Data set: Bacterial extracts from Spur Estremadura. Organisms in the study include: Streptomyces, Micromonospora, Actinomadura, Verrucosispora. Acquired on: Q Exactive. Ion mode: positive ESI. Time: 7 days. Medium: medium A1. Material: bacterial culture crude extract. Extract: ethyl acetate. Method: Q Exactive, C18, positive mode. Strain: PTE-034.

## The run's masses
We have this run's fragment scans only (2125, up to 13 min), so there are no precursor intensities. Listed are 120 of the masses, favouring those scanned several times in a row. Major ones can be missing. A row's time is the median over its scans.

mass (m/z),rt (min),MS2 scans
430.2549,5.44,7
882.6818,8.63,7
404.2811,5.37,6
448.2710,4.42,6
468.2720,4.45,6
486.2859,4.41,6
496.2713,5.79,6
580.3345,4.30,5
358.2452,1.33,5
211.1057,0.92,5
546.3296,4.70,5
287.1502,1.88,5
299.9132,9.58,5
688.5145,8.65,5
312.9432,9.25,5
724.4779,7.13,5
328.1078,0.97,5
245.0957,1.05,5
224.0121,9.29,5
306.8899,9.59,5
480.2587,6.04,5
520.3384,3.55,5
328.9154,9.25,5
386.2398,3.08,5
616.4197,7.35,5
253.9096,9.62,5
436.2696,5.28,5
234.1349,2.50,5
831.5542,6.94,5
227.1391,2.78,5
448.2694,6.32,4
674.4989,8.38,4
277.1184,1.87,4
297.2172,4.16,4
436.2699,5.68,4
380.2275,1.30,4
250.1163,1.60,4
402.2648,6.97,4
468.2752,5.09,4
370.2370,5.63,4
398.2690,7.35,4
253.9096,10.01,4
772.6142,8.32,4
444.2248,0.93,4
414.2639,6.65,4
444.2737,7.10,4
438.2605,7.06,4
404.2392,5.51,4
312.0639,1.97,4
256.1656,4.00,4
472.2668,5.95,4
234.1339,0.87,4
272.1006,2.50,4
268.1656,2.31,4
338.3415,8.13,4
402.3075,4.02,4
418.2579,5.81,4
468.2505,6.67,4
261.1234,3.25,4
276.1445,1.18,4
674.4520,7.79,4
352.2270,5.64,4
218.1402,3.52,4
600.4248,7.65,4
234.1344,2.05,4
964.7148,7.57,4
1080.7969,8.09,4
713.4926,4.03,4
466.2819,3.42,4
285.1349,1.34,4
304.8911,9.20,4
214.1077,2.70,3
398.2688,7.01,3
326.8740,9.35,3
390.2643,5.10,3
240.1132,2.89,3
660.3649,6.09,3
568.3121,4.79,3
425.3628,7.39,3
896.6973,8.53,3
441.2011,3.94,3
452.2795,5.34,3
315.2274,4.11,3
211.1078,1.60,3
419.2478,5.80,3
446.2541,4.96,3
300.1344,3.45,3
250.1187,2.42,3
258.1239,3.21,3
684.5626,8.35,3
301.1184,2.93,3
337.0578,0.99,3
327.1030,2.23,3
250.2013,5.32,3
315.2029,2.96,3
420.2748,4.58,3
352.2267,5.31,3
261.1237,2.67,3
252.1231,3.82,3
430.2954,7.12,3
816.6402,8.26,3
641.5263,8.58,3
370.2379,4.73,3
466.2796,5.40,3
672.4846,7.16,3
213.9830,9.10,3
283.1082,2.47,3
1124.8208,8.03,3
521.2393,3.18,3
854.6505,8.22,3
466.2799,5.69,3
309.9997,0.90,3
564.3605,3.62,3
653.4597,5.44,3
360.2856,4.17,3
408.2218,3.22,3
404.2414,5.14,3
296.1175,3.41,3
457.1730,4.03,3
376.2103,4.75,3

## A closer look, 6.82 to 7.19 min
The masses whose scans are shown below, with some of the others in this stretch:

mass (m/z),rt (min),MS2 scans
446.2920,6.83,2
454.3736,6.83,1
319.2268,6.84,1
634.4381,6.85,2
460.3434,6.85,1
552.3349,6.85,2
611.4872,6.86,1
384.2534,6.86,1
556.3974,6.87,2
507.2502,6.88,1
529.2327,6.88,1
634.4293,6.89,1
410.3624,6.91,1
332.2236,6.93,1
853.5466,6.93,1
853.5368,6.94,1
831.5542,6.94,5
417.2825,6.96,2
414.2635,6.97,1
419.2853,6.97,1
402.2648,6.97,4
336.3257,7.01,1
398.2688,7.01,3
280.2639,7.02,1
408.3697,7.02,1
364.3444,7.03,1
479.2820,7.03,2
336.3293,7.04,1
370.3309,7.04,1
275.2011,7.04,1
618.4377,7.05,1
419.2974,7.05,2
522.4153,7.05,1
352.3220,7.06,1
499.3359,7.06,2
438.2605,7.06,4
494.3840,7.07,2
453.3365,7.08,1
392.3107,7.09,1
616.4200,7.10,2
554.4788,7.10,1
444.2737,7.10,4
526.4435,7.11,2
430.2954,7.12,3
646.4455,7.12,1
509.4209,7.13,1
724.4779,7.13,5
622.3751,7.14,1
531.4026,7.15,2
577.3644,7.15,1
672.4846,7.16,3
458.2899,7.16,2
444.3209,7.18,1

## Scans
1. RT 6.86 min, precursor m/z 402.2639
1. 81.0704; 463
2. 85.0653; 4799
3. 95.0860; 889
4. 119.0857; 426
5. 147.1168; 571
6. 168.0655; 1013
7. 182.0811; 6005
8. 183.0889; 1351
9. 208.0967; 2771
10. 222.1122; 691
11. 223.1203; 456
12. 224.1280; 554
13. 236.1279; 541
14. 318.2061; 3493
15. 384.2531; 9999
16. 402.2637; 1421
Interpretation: Tentatively 7-demethylpiericidin a1, CC=C(C)C(O)C(C)C=CC=CCC(C)=CCc1[nH]c(OC)c(OC)c(=O)c1C or a related isomer (C24H35NO4, [M+H]+).
Assigned peaks: m/z 402.2637 precursor; m/z 384.2531 C24H34NO3+ loss of H2O; m/z 318.2061 C19H28NO3+ loss of C5H8O; m/z 236.1279 C13H18NO3+; m/z 224.1280 C12H18NO3+; m/z 222.1122 C12H16NO3+; m/z 208.0967 C11H14NO3+; m/z 183.0889 C9H13NO3+•; m/z 182.0811 C9H12NO3+; m/z 168.0655 C8H10NO3+; m/z 147.1168 C11H15+; m/z 119.0857 C9H11+; m/z 95.0860 C7H11+; m/z 85.0653 C5H9O+; m/z 81.0704 C6H9+
Structure candidates for C24H35NO4 [M+H]+, most likely first: 7-demethylpiericidin a1, CC=C(C)C(O)C(C)C=CC=CCC(C)=CCc1[nH]c(OC)c(OC)c(=O)c1C: 13%; 9'-Demethyl-piericidin A1, CC=C(C)C(O)CC=C(C)C=CCC(C)=CCc1[nH]c(OC)c(OC)c(=O)c1C: 4%; none of these: 83%

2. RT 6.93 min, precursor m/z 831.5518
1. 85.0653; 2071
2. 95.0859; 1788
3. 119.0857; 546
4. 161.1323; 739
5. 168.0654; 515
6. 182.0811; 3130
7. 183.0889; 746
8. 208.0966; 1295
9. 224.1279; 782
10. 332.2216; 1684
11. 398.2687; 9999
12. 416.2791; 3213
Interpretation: Ion formula probably C50H75N2O8+.
Assigned peaks: m/z 416.2791 C25H38NO4+; m/z 398.2687 C25H36NO3+; m/z 332.2216 C20H30NO3+; m/z 224.1279 C12H18NO3+; m/z 208.0966 C11H14NO3+; m/z 182.0811 C9H12NO3+; m/z 168.0654 C8H10NO3+; m/z 161.1323 C12H17+; m/z 119.0857 C9H11+; m/z 95.0859 C7H11+; m/z 85.0653 C5H9O+

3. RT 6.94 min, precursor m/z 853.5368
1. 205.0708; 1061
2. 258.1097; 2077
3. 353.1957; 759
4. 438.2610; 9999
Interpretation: Tentatively Piericidin-A1-CD, CC=C(C)C(O)C(C)C=C(C)C=CCC(C)=CCc1[nH]c(OC)c(OC)c(=O)c1C (C25H37NO4, [2M+Na]+). Another ion of the same compound would help confirm this.
Assigned peaks: m/z 438.2610 C25H37NNaO4+; m/z 258.1097 C13H17NNaO3+; m/z 205.0708 C8H13O6+

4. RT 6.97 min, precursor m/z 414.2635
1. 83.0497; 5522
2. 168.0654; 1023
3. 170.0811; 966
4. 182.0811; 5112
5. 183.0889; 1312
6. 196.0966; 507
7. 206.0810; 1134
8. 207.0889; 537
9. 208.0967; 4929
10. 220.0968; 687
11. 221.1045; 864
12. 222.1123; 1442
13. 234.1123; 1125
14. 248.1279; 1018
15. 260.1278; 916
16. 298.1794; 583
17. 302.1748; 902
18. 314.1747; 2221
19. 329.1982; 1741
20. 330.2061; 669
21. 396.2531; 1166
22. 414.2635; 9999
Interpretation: Ion C25H36NO4+, likely [M+H]+ of C25H35NO4; structure open. Likely class: Prenol lipids.
Assigned peaks: m/z 414.2635 precursor; m/z 396.2531 C25H34NO3+ loss of H2O; m/z 330.2061 C20H28NO3+ loss of C5H8O; m/z 329.1982 C20H27NO3+•; m/z 314.1747 C19H24NO3+; m/z 302.1748 C18H24NO3+; m/z 298.1794 C19H24NO2+; m/z 260.1278 C15H18NO3+; m/z 248.1279 C14H18NO3+; m/z 234.1123 C13H16NO3+; m/z 222.1123 C12H16NO3+; m/z 221.1045 C12H15NO3+•; m/z 220.0968 C12H14NO3+; m/z 208.0967 C11H14NO3+; m/z 206.0810 C11H12NO3+; m/z 196.0966 C10H14NO3+; m/z 183.0889 C9H13NO3+•; m/z 182.0811 C9H12NO3+; m/z 170.0811 C8H12NO3+; m/z 168.0654 C8H10NO3+; m/z 83.0497 C5H7O+
Structure candidates, most likely first: Piericidin C1, COc1nc(CC=C(C)CC=CC(C)=CC(C)C(O)C2(C)OC2C)c(C)c(O)c1OC as [M+H-H2O]+: 9%; CC=C(C)C(=O)C(C)C=C(C)CC=CC(C)=CCc1nc(OC)c(OC)c(O)c1C as [M+H]+ (in silico): 9%; none of these: 82%

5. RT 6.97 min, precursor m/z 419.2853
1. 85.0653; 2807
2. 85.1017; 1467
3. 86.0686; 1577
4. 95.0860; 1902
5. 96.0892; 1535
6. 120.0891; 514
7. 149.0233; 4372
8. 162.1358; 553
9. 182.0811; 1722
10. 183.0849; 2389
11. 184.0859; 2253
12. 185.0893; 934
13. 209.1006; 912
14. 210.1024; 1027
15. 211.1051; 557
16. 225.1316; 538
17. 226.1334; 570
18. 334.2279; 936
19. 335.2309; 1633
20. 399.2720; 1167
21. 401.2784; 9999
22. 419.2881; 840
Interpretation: By mass alone: 95.0860 C7H11+, 85.1017 C6H13+, 85.0653 C5H9O+.

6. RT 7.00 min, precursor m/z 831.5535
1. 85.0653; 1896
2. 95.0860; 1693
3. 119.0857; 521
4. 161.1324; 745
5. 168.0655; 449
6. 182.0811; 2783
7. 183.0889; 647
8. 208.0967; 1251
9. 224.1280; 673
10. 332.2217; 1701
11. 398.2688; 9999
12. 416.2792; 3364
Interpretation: Comes out with scan 3, and the two masses fit one molecule, C25H37NO4, as [2M+Na]+ there and [2M+H]+ here. So this ion is probably C50H75N2O8+.
Assigned peaks: m/z 416.2792 C25H38NO4+; m/z 398.2688 C25H36NO3+; m/z 332.2217 C20H30NO3+; m/z 224.1280 C12H18NO3+; m/z 208.0967 C11H14NO3+; m/z 182.0811 C9H12NO3+; m/z 168.0655 C8H10NO3+; m/z 161.1324 C12H17+; m/z 119.0857 C9H11+; m/z 95.0860 C7H11+; m/z 85.0653 C5H9O+

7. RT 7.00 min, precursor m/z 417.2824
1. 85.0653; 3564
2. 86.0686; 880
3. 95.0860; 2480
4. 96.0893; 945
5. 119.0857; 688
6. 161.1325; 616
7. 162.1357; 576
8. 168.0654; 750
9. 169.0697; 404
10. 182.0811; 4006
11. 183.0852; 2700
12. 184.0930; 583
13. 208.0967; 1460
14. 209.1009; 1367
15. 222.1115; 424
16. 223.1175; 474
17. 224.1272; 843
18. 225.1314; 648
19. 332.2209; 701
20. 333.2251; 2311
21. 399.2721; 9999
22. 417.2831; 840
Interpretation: Ion formula probably C25H38NO4+. What was isolated is the M+1 isotope of that ion.

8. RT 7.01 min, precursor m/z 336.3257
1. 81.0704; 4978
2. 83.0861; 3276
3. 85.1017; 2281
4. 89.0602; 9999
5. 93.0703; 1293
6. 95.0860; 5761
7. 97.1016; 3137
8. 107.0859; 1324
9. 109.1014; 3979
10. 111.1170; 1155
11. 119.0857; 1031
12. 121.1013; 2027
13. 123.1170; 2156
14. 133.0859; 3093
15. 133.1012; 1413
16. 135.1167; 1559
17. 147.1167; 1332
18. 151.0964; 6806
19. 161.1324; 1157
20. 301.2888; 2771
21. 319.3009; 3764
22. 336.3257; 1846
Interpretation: Ion formula probably C22H42NO+.
Assigned peaks: m/z 336.3257 precursor; m/z 319.3009 C22H39O+ loss of NH3; m/z 301.2888 C22H37+ loss of H2O + NH3; m/z 161.1324 C12H17+; m/z 147.1167 C11H15+; m/z 135.1167 C10H15+; m/z 133.1012 C10H13+; m/z 123.1170 C9H15+; m/z 121.1013 C9H13+; m/z 119.0857 C9H11+; m/z 111.1170 C8H15+; m/z 109.1014 C8H13+; m/z 107.0859 C8H11+; m/z 97.1016 C7H13+; m/z 95.0860 C7H11+; m/z 93.0703 C7H9+; m/z 85.1017 C6H13+; m/z 83.0861 C6H11+; m/z 81.0704 C6H9+

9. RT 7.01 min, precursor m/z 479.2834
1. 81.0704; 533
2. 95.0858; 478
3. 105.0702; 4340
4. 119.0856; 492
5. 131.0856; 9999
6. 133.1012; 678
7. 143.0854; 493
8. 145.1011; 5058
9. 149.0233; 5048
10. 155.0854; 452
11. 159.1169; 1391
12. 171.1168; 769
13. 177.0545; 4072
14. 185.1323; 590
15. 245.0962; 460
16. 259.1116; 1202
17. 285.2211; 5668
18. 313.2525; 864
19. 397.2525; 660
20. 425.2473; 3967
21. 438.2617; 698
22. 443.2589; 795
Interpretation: By mass alone: 171.1168 C13H15+, 159.1169 C12H15+, 145.1011 C11H13+, 133.1012 C10H13+, 131.0856 C10H11+, 105.0702 C8H9+, 81.0704 C6H9+.

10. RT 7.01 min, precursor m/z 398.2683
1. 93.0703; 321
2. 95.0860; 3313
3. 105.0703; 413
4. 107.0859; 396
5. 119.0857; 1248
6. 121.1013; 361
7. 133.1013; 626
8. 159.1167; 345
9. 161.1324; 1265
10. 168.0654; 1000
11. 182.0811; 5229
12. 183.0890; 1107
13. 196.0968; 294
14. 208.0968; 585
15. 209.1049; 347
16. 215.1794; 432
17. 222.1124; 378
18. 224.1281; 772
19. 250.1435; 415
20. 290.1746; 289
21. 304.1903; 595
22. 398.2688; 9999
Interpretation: Comes out with scan 3, and the two masses fit one molecule, C25H37NO4, as [2M+Na]+ there and [M+H-H2O]+ here. Likely Piericidin-A1-CD, CC=C(C)C(O)C(C)C=C(C)C=CCC(C)=CCc1[nH]c(OC)c(OC)c(=O)c1C or a close isomer (C25H37NO4, [M+H-H2O]+). Likely class: Prenol lipids.
Assigned peaks: m/z 398.2688 precursor; m/z 304.1903 C18H26NO3+ loss of C7H10; m/z 290.1746 C17H24NO3+; m/z 250.1435 C14H20NO3+; m/z 224.1281 C12H18NO3+; m/z 222.1124 C12H16NO3+; m/z 215.1794 C16H23+; m/z 208.0968 C11H14NO3+; m/z 196.0968 C10H14NO3+; m/z 183.0890 C9H13NO3+•; m/z 182.0811 C9H12NO3+; m/z 168.0654 C8H10NO3+; m/z 161.1324 C12H17+; m/z 159.1167 C12H15+; m/z 133.1013 C10H13+; m/z 121.1013 C9H13+; m/z 119.0857 C9H11+; m/z 107.0859 C8H11+; m/z 105.0703 C8H9+; m/z 95.0860 C7H11+; m/z 93.0703 C7H9+
Structure candidates, most likely first: Piericidin-A1-CD, CC=C(C)C(O)C(C)C=C(C)C=CCC(C)=CCc1[nH]c(OC)c(OC)c(=O)c1C as [M+H-H2O]+: 17%; CC=C(C)C(O)C(C)C=CC(C)=CCC(C)=CCc1[nH]c(OC)c(OC)c(=O)c1C as [M+H-H2O]+: 8%; COc1[nH]c(CC=C(C)CC=CC(C)=CC(C)C=C(C)C(C)O)c(C)c(=O)c1OC as [M+H-H2O]+: 7%; COc1[nH]c(CC=C(C)CC=CC(C)=CC(C)C=CC(C)OC)c(C)c(=O)c1OC as [M+H-H2O]+: 6%; CC=C(C)C=C(C)C=C(C)C=CCC(C)=CCc1[nH]c(OC)c(OC)c(=O)c1C as [M+H]+ (in silico): 3%; none of these: 59%

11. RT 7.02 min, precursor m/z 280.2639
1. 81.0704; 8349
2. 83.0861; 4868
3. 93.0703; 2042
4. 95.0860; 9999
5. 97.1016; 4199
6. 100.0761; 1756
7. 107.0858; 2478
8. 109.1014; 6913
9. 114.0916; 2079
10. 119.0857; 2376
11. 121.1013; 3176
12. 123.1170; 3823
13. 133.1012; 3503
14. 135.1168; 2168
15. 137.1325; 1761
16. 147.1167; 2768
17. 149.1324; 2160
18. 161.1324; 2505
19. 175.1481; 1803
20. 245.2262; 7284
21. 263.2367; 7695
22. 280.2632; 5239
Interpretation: The ion is C18H34NO+. Likely class: Fatty Acyls.
Assigned peaks: m/z 280.2632 precursor; m/z 263.2367 C18H31O+ loss of NH3; m/z 245.2262 C18H29+ loss of H2O + NH3; m/z 149.1324 C11H17+; m/z 147.1167 C11H15+; m/z 137.1325 C10H17+; m/z 135.1168 C10H15+; m/z 133.1012 C10H13+; m/z 123.1170 C9H15+; m/z 121.1013 C9H13+; m/z 119.0857 C9H11+; m/z 114.0916 C6H12NO+; m/z 109.1014 C8H13+; m/z 107.0858 C8H11+; m/z 100.0761 C5H10NO+; m/z 97.1016 C7H13+; m/z 95.0860 C7H11+; m/z 93.0703 C7H9+; m/z 83.0861 C6H11+; m/z 81.0704 C6H9+

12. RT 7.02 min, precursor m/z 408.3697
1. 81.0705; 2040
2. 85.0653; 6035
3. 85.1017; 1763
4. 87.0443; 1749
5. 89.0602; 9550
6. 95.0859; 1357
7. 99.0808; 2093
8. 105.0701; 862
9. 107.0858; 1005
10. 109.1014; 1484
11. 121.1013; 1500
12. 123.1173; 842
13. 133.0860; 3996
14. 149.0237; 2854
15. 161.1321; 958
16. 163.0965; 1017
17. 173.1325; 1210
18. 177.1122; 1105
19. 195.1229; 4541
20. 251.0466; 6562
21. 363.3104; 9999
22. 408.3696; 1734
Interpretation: Ion C22H50NO5+, likely [M+NH4]+ of C22H46O5; structure open. A better scan would help confirm this.
Assigned peaks: m/z 408.3696 precursor; m/z 363.3104 C20H43O5+ loss of C2H7N; m/z 195.1229 C8H19O5+; m/z 173.1325 C13H17+; m/z 163.0965 C7H15O4+; m/z 161.1321 C12H17+; m/z 123.1173 C9H15+; m/z 121.1013 C9H13+; m/z 109.1014 C8H13+; m/z 107.0858 C8H11+; m/z 105.0701 C8H9+; m/z 99.0808 C6H11O+; m/z 95.0859 C7H11+; m/z 87.0443 C4H7O2+; m/z 85.1017 C6H13+; m/z 85.0653 C5H9O+; m/z 81.0705 C6H9+
Structure candidates for C22H46O5 [M+NH4]+, most likely first: 2-[2-[2-(2-tetradecoxyethoxy)ethoxy]ethoxy]ethanol, CCCCCCCCCCCCCCOCCOCCOCCOCCO: 37%; none of these: 63%

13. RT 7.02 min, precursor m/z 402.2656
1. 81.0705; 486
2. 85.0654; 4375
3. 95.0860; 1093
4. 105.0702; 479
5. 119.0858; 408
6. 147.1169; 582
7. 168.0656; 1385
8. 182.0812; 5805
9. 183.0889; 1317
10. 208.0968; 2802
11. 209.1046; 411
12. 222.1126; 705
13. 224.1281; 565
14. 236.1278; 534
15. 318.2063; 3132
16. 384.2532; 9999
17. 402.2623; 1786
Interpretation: Tentatively 7-demethylpiericidin a1, CC=C(C)C(O)C(C)C=CC=CCC(C)=CCc1[nH]c(OC)c(OC)c(=O)c1C or a related isomer (C24H35NO4, [M+H]+).
Assigned peaks: m/z 402.2623 precursor; m/z 384.2532 C24H34NO3+ loss of H2O; m/z 318.2063 C19H28NO3+ loss of C5H8O; m/z 236.1278 C13H18NO3+; m/z 224.1281 C12H18NO3+; m/z 222.1126 C12H16NO3+; m/z 208.0968 C11H14NO3+; m/z 183.0889 C9H13NO3+•; m/z 182.0812 C9H12NO3+; m/z 168.0656 C8H10NO3+; m/z 147.1169 C11H15+; m/z 119.0858 C9H11+; m/z 105.0702 C8H9+; m/z 95.0860 C7H11+; m/z 85.0654 C5H9O+; m/z 81.0705 C6H9+
Structure candidates for C24H35NO4 [M+H]+, most likely first: 7-demethylpiericidin a1, CC=C(C)C(O)C(C)C=CC=CCC(C)=CCc1[nH]c(OC)c(OC)c(=O)c1C: 13%; 9'-Demethyl-piericidin A1, CC=C(C)C(O)CC=C(C)C=CCC(C)=CCc1[nH]c(OC)c(OC)c(=O)c1C: 4%; none of these: 83%

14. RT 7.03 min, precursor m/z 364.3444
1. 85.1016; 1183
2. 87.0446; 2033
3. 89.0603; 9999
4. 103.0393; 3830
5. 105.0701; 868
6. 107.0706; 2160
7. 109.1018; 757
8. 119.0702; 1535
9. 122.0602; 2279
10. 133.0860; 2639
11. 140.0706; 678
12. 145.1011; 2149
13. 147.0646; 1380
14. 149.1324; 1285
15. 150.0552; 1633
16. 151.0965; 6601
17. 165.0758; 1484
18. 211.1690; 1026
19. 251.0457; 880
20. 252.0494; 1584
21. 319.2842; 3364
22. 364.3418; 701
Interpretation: Ion C20H46NO4+, likely [M+NH4]+ of C20H42O4; structure open. Likely class: Organooxygen compounds. A better scan would help confirm this.
Assigned peaks: m/z 364.3418 precursor; m/z 319.2842 C18H39O4+ loss of C2H7N; m/z 151.0965 C6H15O4+; m/z 149.1324 C11H17+; m/z 119.0702 C5H11O3+; m/z 109.1018 C8H13+; m/z 107.0706 C4H11O3+; m/z 105.0701 C8H9+; m/z 103.0393 C4H7O3+; m/z 87.0446 C4H7O2+; m/z 85.1016 C6H13+
Structure candidates for C20H42O4 [M+NH4]+, most likely first: 2-[2-(2-tetradecoxyethoxy)ethoxy]ethanol, CCCCCCCCCCCCCCOCCOCCOCCO: 42%; none of these: 58%

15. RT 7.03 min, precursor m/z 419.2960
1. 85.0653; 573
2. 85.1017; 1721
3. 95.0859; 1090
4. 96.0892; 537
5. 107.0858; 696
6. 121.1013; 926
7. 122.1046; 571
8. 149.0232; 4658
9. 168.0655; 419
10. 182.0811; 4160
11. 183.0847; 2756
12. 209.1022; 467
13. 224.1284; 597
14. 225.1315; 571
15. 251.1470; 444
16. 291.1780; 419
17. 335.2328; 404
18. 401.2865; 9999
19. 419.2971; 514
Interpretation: Mass differences fit H2O to 401.2865. By mass alone: 121.1013 C9H13+, 107.0858 C8H11+, 95.0859 C7H11+, 85.1017 C6H13+, 85.0653 C5H9O+.

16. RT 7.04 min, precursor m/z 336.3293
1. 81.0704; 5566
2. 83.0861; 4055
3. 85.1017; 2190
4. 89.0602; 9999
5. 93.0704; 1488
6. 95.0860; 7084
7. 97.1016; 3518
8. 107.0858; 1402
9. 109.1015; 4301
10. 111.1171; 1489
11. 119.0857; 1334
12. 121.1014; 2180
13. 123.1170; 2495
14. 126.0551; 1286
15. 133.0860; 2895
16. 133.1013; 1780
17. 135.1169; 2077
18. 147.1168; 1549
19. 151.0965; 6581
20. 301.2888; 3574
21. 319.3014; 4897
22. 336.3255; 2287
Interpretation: Ion formula probably C22H42NO+.
Assigned peaks: m/z 336.3255 precursor; m/z 319.3014 C22H39O+ loss of NH3; m/z 301.2888 C22H37+ loss of H2O + NH3; m/z 147.1168 C11H15+; m/z 135.1169 C10H15+; m/z 133.1013 C10H13+; m/z 123.1170 C9H15+; m/z 121.1014 C9H13+; m/z 119.0857 C9H11+; m/z 111.1171 C8H15+; m/z 109.1015 C8H13+; m/z 107.0858 C8H11+; m/z 97.1016 C7H13+; m/z 95.0860 C7H11+; m/z 93.0704 C7H9+; m/z 85.1017 C6H13+; m/z 83.0861 C6H11+; m/z 81.0704 C6H9+

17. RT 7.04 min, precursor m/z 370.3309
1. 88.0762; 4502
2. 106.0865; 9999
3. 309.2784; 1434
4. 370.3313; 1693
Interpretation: Likely the lipid FA 18:1 amide of diethanolamine (C22H43NO3, [M+H]+).
Assigned peaks: m/z 370.3313 precursor; m/z 309.2784 C20H37O2+ loss of C2H7NO; m/z 106.0865 C4H12NO2+; m/z 88.0762 C4H10NO+

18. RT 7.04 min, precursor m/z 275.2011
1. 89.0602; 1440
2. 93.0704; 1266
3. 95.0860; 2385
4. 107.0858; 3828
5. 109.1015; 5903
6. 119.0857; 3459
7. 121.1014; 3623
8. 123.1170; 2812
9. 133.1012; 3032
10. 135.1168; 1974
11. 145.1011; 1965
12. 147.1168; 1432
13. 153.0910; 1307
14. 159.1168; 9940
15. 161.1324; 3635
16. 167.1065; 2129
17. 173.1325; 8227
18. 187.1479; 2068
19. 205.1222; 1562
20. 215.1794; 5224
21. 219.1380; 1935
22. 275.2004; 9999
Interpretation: The ion is C18H27O2+.
Assigned peaks: m/z 275.2004 precursor; m/z 219.1380 C14H19O2+ loss of C4H8; m/z 215.1794 C16H23+ loss of C2H4O2; m/z 205.1222 C13H17O2+ loss of C5H10; m/z 187.1479 C14H19+ loss of C4H8O2; m/z 173.1325 C13H17+; m/z 167.1065 C10H15O2+; m/z 161.1324 C12H17+; m/z 159.1168 C12H15+; m/z 153.0910 C9H13O2+; m/z 147.1168 C11H15+; m/z 145.1011 C11H13+; m/z 135.1168 C10H15+; m/z 133.1012 C10H13+; m/z 123.1170 C9H15+; m/z 121.1014 C9H13+; m/z 119.0857 C9H11+; m/z 109.1015 C8H13+; m/z 107.0858 C8H11+; m/z 95.0860 C7H11+; m/z 93.0704 C7H9+

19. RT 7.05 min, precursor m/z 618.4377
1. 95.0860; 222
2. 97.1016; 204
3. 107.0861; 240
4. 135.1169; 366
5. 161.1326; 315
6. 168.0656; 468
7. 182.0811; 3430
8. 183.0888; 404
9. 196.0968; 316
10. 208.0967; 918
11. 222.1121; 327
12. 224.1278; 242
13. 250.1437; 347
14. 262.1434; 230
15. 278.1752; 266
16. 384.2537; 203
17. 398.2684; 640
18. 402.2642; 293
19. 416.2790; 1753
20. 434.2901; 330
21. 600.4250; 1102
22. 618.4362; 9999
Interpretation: Ion formula probably C36H60NO7+.
Assigned peaks: m/z 618.4362 precursor; m/z 600.4250 C36H58NO6+ loss of H2O; m/z 434.2901 C25H40NO5+; m/z 416.2790 C25H38NO4+; m/z 402.2642 C24H36NO4+; m/z 398.2684 C25H36NO3+; m/z 384.2537 C24H34NO3+; m/z 278.1752 C16H24NO3+; m/z 262.1434 C15H20NO3+; m/z 250.1437 C14H20NO3+; m/z 224.1278 C12H18NO3+; m/z 222.1121 C12H16NO3+; m/z 208.0967 C11H14NO3+; m/z 196.0968 C10H14NO3+; m/z 183.0888 C9H13NO3+•; m/z 182.0811 C9H12NO3+; m/z 168.0656 C8H10NO3+; m/z 161.1326 C12H17+; m/z 135.1169 C10H15+; m/z 107.0861 C8H11+; m/z 97.1016 C7H13+; m/z 95.0860 C7H11+

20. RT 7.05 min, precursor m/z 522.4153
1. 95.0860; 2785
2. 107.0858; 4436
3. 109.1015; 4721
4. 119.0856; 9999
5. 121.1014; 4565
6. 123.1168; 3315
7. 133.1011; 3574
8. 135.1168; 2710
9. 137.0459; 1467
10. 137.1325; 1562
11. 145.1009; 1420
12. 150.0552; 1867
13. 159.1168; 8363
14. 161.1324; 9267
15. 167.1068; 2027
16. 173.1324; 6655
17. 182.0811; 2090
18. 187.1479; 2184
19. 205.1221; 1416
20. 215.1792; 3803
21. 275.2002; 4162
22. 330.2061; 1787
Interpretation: Ion formula probably C31H56NO5+.
Assigned peaks: m/z 275.2002 C18H27O2+; m/z 215.1792 C16H23+; m/z 205.1221 C13H17O2+; m/z 187.1479 C14H19+; m/z 182.0811 C9H12NO3+; m/z 173.1324 C13H17+; m/z 167.1068 C10H15O2+; m/z 161.1324 C12H17+; m/z 159.1168 C12H15+; m/z 150.0552 C8H8NO2+; m/z 145.1009 C11H13+; m/z 137.1325 C10H17+; m/z 135.1168 C10H15+; m/z 133.1011 C10H13+; m/z 123.1168 C9H15+; m/z 121.1014 C9H13+; m/z 119.0856 C9H11+; m/z 109.1015 C8H13+; m/z 107.0858 C8H11+; m/z 95.0860 C7H11+

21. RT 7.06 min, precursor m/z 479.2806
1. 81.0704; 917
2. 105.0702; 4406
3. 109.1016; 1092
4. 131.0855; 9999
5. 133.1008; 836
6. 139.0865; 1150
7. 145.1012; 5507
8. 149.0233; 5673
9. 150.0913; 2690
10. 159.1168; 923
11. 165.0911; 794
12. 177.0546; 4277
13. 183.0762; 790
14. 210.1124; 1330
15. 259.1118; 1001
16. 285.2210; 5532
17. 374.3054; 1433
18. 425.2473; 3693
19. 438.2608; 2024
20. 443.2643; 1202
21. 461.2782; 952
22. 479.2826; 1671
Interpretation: Mass differences fit 3 H2O to 425.2473. By mass alone: 159.1168 C12H15+, 145.1012 C11H13+, 133.1008 C10H13+, 131.0855 C10H11+, 109.1016 C8H13+, 105.0702 C8H9+, 81.0704 C6H9+.

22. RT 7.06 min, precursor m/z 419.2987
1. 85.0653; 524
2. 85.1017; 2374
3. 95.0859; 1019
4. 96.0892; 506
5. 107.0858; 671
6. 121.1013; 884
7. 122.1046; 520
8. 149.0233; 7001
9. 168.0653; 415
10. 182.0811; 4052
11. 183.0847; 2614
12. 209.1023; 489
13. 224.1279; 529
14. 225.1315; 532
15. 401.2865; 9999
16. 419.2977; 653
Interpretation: Mass differences fit H2O to 401.2865. By mass alone: 121.1013 C9H13+, 107.0858 C8H11+, 95.0859 C7H11+, 85.1017 C6H13+, 85.0653 C5H9O+.

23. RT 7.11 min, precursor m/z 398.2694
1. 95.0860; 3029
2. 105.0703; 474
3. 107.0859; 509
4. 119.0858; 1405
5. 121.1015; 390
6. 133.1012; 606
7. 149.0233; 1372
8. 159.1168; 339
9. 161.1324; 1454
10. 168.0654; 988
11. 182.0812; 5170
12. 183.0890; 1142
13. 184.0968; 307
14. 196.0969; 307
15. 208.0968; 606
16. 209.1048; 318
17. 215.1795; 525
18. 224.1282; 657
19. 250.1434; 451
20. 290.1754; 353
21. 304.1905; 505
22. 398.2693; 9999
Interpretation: Appears at about the same time as scan 3, and together they fit one molecule, C25H37NO4, as [2M+Na]+ there and [M+H-H2O]+ here. Likely Piericidin-A1-CD, CC=C(C)C(O)C(C)C=C(C)C=CCC(C)=CCc1[nH]c(OC)c(OC)c(=O)c1C or a close isomer (C25H37NO4, [M+H-H2O]+). Likely class: Prenol lipids.
Assigned peaks: m/z 398.2693 precursor; m/z 304.1905 C18H26NO3+ loss of C7H10; m/z 290.1754 C17H24NO3+; m/z 250.1434 C14H20NO3+; m/z 224.1282 C12H18NO3+; m/z 215.1795 C16H23+; m/z 208.0968 C11H14NO3+; m/z 196.0969 C10H14NO3+; m/z 184.0968 C9H14NO3+; m/z 183.0890 C9H13NO3+•; m/z 182.0812 C9H12NO3+; m/z 168.0654 C8H10NO3+; m/z 161.1324 C12H17+; m/z 159.1168 C12H15+; m/z 149.0233 C8H5O3+; m/z 133.1012 C10H13+; m/z 121.1015 C9H13+; m/z 119.0858 C9H11+; m/z 107.0859 C8H11+; m/z 105.0703 C8H9+; m/z 95.0860 C7H11+
Structure candidates, most likely first: Piericidin-A1-CD, CC=C(C)C(O)C(C)C=C(C)C=CCC(C)=CCc1[nH]c(OC)c(OC)c(=O)c1C as [M+H-H2O]+: 17%; CC=C(C)C(O)C(C)C=CC(C)=CCC(C)=CCc1[nH]c(OC)c(OC)c(=O)c1C as [M+H-H2O]+: 8%; COc1[nH]c(CC=C(C)CC=CC(C)=CC(C)C=C(C)C(C)O)c(C)c(=O)c1OC as [M+H-H2O]+: 7%; COc1[nH]c(CC=C(C)CC=CC(C)=CC(C)C=CC(C)OC)c(C)c(=O)c1OC as [M+H-H2O]+: 6%; CC=C(C)C=C(C)C=C(C)C=CCC(C)=CCc1[nH]c(OC)c(OC)c(=O)c1C as [M+H]+ (in silico): 3%; none of these: 59%

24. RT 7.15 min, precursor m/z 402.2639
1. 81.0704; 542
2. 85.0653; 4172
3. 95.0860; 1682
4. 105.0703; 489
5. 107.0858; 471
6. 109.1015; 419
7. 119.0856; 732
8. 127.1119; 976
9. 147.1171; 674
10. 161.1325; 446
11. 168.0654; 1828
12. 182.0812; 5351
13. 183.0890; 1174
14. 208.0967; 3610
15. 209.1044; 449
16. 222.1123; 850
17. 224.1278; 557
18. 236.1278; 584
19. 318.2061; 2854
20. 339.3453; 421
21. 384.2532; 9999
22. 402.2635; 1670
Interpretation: Tentatively 7-demethylpiericidin a1, CC=C(C)C(O)C(C)C=CC=CCC(C)=CCc1[nH]c(OC)c(OC)c(=O)c1C or a related isomer (C24H35NO4, [M+H]+).
Assigned peaks: m/z 402.2635 precursor; m/z 384.2532 C24H34NO3+ loss of H2O; m/z 318.2061 C19H28NO3+ loss of C5H8O; m/z 236.1278 C13H18NO3+; m/z 224.1278 C12H18NO3+; m/z 222.1123 C12H16NO3+; m/z 208.0967 C11H14NO3+; m/z 183.0890 C9H13NO3+•; m/z 182.0812 C9H12NO3+; m/z 168.0654 C8H10NO3+; m/z 161.1325 C12H17+; m/z 147.1171 C11H15+; m/z 127.1119 C8H15O+; m/z 119.0856 C9H11+; m/z 109.1015 C8H13+; m/z 107.0858 C8H11+; m/z 105.0703 C8H9+; m/z 95.0860 C7H11+; m/z 85.0653 C5H9O+; m/z 81.0704 C6H9+
Structure candidates for C24H35NO4 [M+H]+, most likely first: 7-demethylpiericidin a1, CC=C(C)C(O)C(C)C=CC=CCC(C)=CCc1[nH]c(OC)c(OC)c(=O)c1C: 13%; 9'-Demethyl-piericidin A1, CC=C(C)C(O)CC=C(C)C=CCC(C)=CCc1[nH]c(OC)c(OC)c(=O)c1C: 4%; none of these: 83%

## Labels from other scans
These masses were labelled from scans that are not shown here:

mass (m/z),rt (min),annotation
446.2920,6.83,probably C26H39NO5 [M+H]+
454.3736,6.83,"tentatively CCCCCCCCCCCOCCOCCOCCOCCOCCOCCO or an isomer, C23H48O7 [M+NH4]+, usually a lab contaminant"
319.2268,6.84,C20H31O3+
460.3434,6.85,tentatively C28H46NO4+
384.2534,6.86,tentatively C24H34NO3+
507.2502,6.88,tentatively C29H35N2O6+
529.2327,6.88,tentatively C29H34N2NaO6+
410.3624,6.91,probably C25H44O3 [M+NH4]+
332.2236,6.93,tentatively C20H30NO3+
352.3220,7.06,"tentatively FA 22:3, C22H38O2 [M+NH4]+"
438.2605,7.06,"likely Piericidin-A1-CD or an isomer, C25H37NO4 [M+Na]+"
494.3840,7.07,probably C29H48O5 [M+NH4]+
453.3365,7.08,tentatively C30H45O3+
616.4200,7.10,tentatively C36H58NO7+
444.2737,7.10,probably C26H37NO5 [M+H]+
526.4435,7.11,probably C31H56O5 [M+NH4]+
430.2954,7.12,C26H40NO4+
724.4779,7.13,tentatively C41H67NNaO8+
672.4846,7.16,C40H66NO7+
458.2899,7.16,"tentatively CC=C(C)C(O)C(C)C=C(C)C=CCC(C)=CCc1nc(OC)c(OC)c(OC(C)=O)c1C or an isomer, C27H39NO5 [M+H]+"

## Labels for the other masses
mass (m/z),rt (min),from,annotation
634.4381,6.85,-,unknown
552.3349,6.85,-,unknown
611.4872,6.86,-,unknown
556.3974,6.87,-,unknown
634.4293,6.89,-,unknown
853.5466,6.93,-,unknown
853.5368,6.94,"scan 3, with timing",probably [2M+Na]+ of the molecule that gives 398.2688 (likely Piericidin-A1-CD or an isomer)
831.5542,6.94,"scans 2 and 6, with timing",probably [2M+H]+ of the molecule that gives 398.2688 (likely Piericidin-A1-CD or an isomer)
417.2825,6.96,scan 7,perhaps an isotope peak of C25H38NO4+
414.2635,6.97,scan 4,probably C25H35NO4 [M+H]+
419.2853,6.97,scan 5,unknown
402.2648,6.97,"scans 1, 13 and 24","tentatively 7-demethylpiericidin a1 or an isomer, C24H35NO4 [M+H]+"
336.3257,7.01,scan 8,tentatively C22H42NO+
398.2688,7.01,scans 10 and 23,"likely Piericidin-A1-CD or an isomer, C25H37NO4 [M+H-H2O]+"
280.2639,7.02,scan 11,C18H34NO+
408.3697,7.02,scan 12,probably C22H46O5 [M+NH4]+
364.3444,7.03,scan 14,probably C20H42O4 [M+NH4]+
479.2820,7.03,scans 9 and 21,unknown
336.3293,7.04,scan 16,tentatively C22H42NO+
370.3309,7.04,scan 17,"likely FA 18:1 amide of diethanolamine, C22H43NO3 [M+H]+, usually a lab contaminant"
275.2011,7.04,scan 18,C18H27O2+
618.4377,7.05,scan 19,tentatively C36H60NO7+
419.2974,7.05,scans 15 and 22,unknown
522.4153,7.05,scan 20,tentatively C31H56NO5+
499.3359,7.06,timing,probably [M+Na]+ of the molecule that gives 494.3840 (C29H48O5)
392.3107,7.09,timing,"probably [M+Na]+ of the molecule that gives 370.3309 (likely FA 18:1 amide of diethanolamine), usually a lab contaminant"
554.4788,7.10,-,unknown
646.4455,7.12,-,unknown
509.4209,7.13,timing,probably [M+H]+ of the molecule that gives 526.4435 (C31H56O5)
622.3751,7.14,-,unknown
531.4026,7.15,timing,probably [M+Na]+ of the molecule that gives 526.4435 (C31H56O5)
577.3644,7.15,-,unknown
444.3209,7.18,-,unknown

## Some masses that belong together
- At 7.01 min, 3 masses probably come from one molecule, likely Piericidin-A1-CD or an isomer (C25H37NO4): 398.2688 [M+H-H2O]+, 831.5542 [2M+H]+ and 853.5368 [2M+Na]+.
- At 7.04 min, 2 masses probably come from one molecule, likely FA 18:1 amide of diethanolamine (C22H43NO3), usually a lab contaminant: 370.3309 [M+H]+ and 392.3107 [M+Na]+.
- At 7.07 min, 2 masses probably come from one molecule, C29H48O5: 494.3840 [M+NH4]+ and 499.3359 [M+Na]+.
- At 7.11 min, 3 masses probably come from one molecule, C31H56O5: 526.4435 [M+NH4]+, 509.4209 [M+H]+ and 531.4026 [M+Na]+.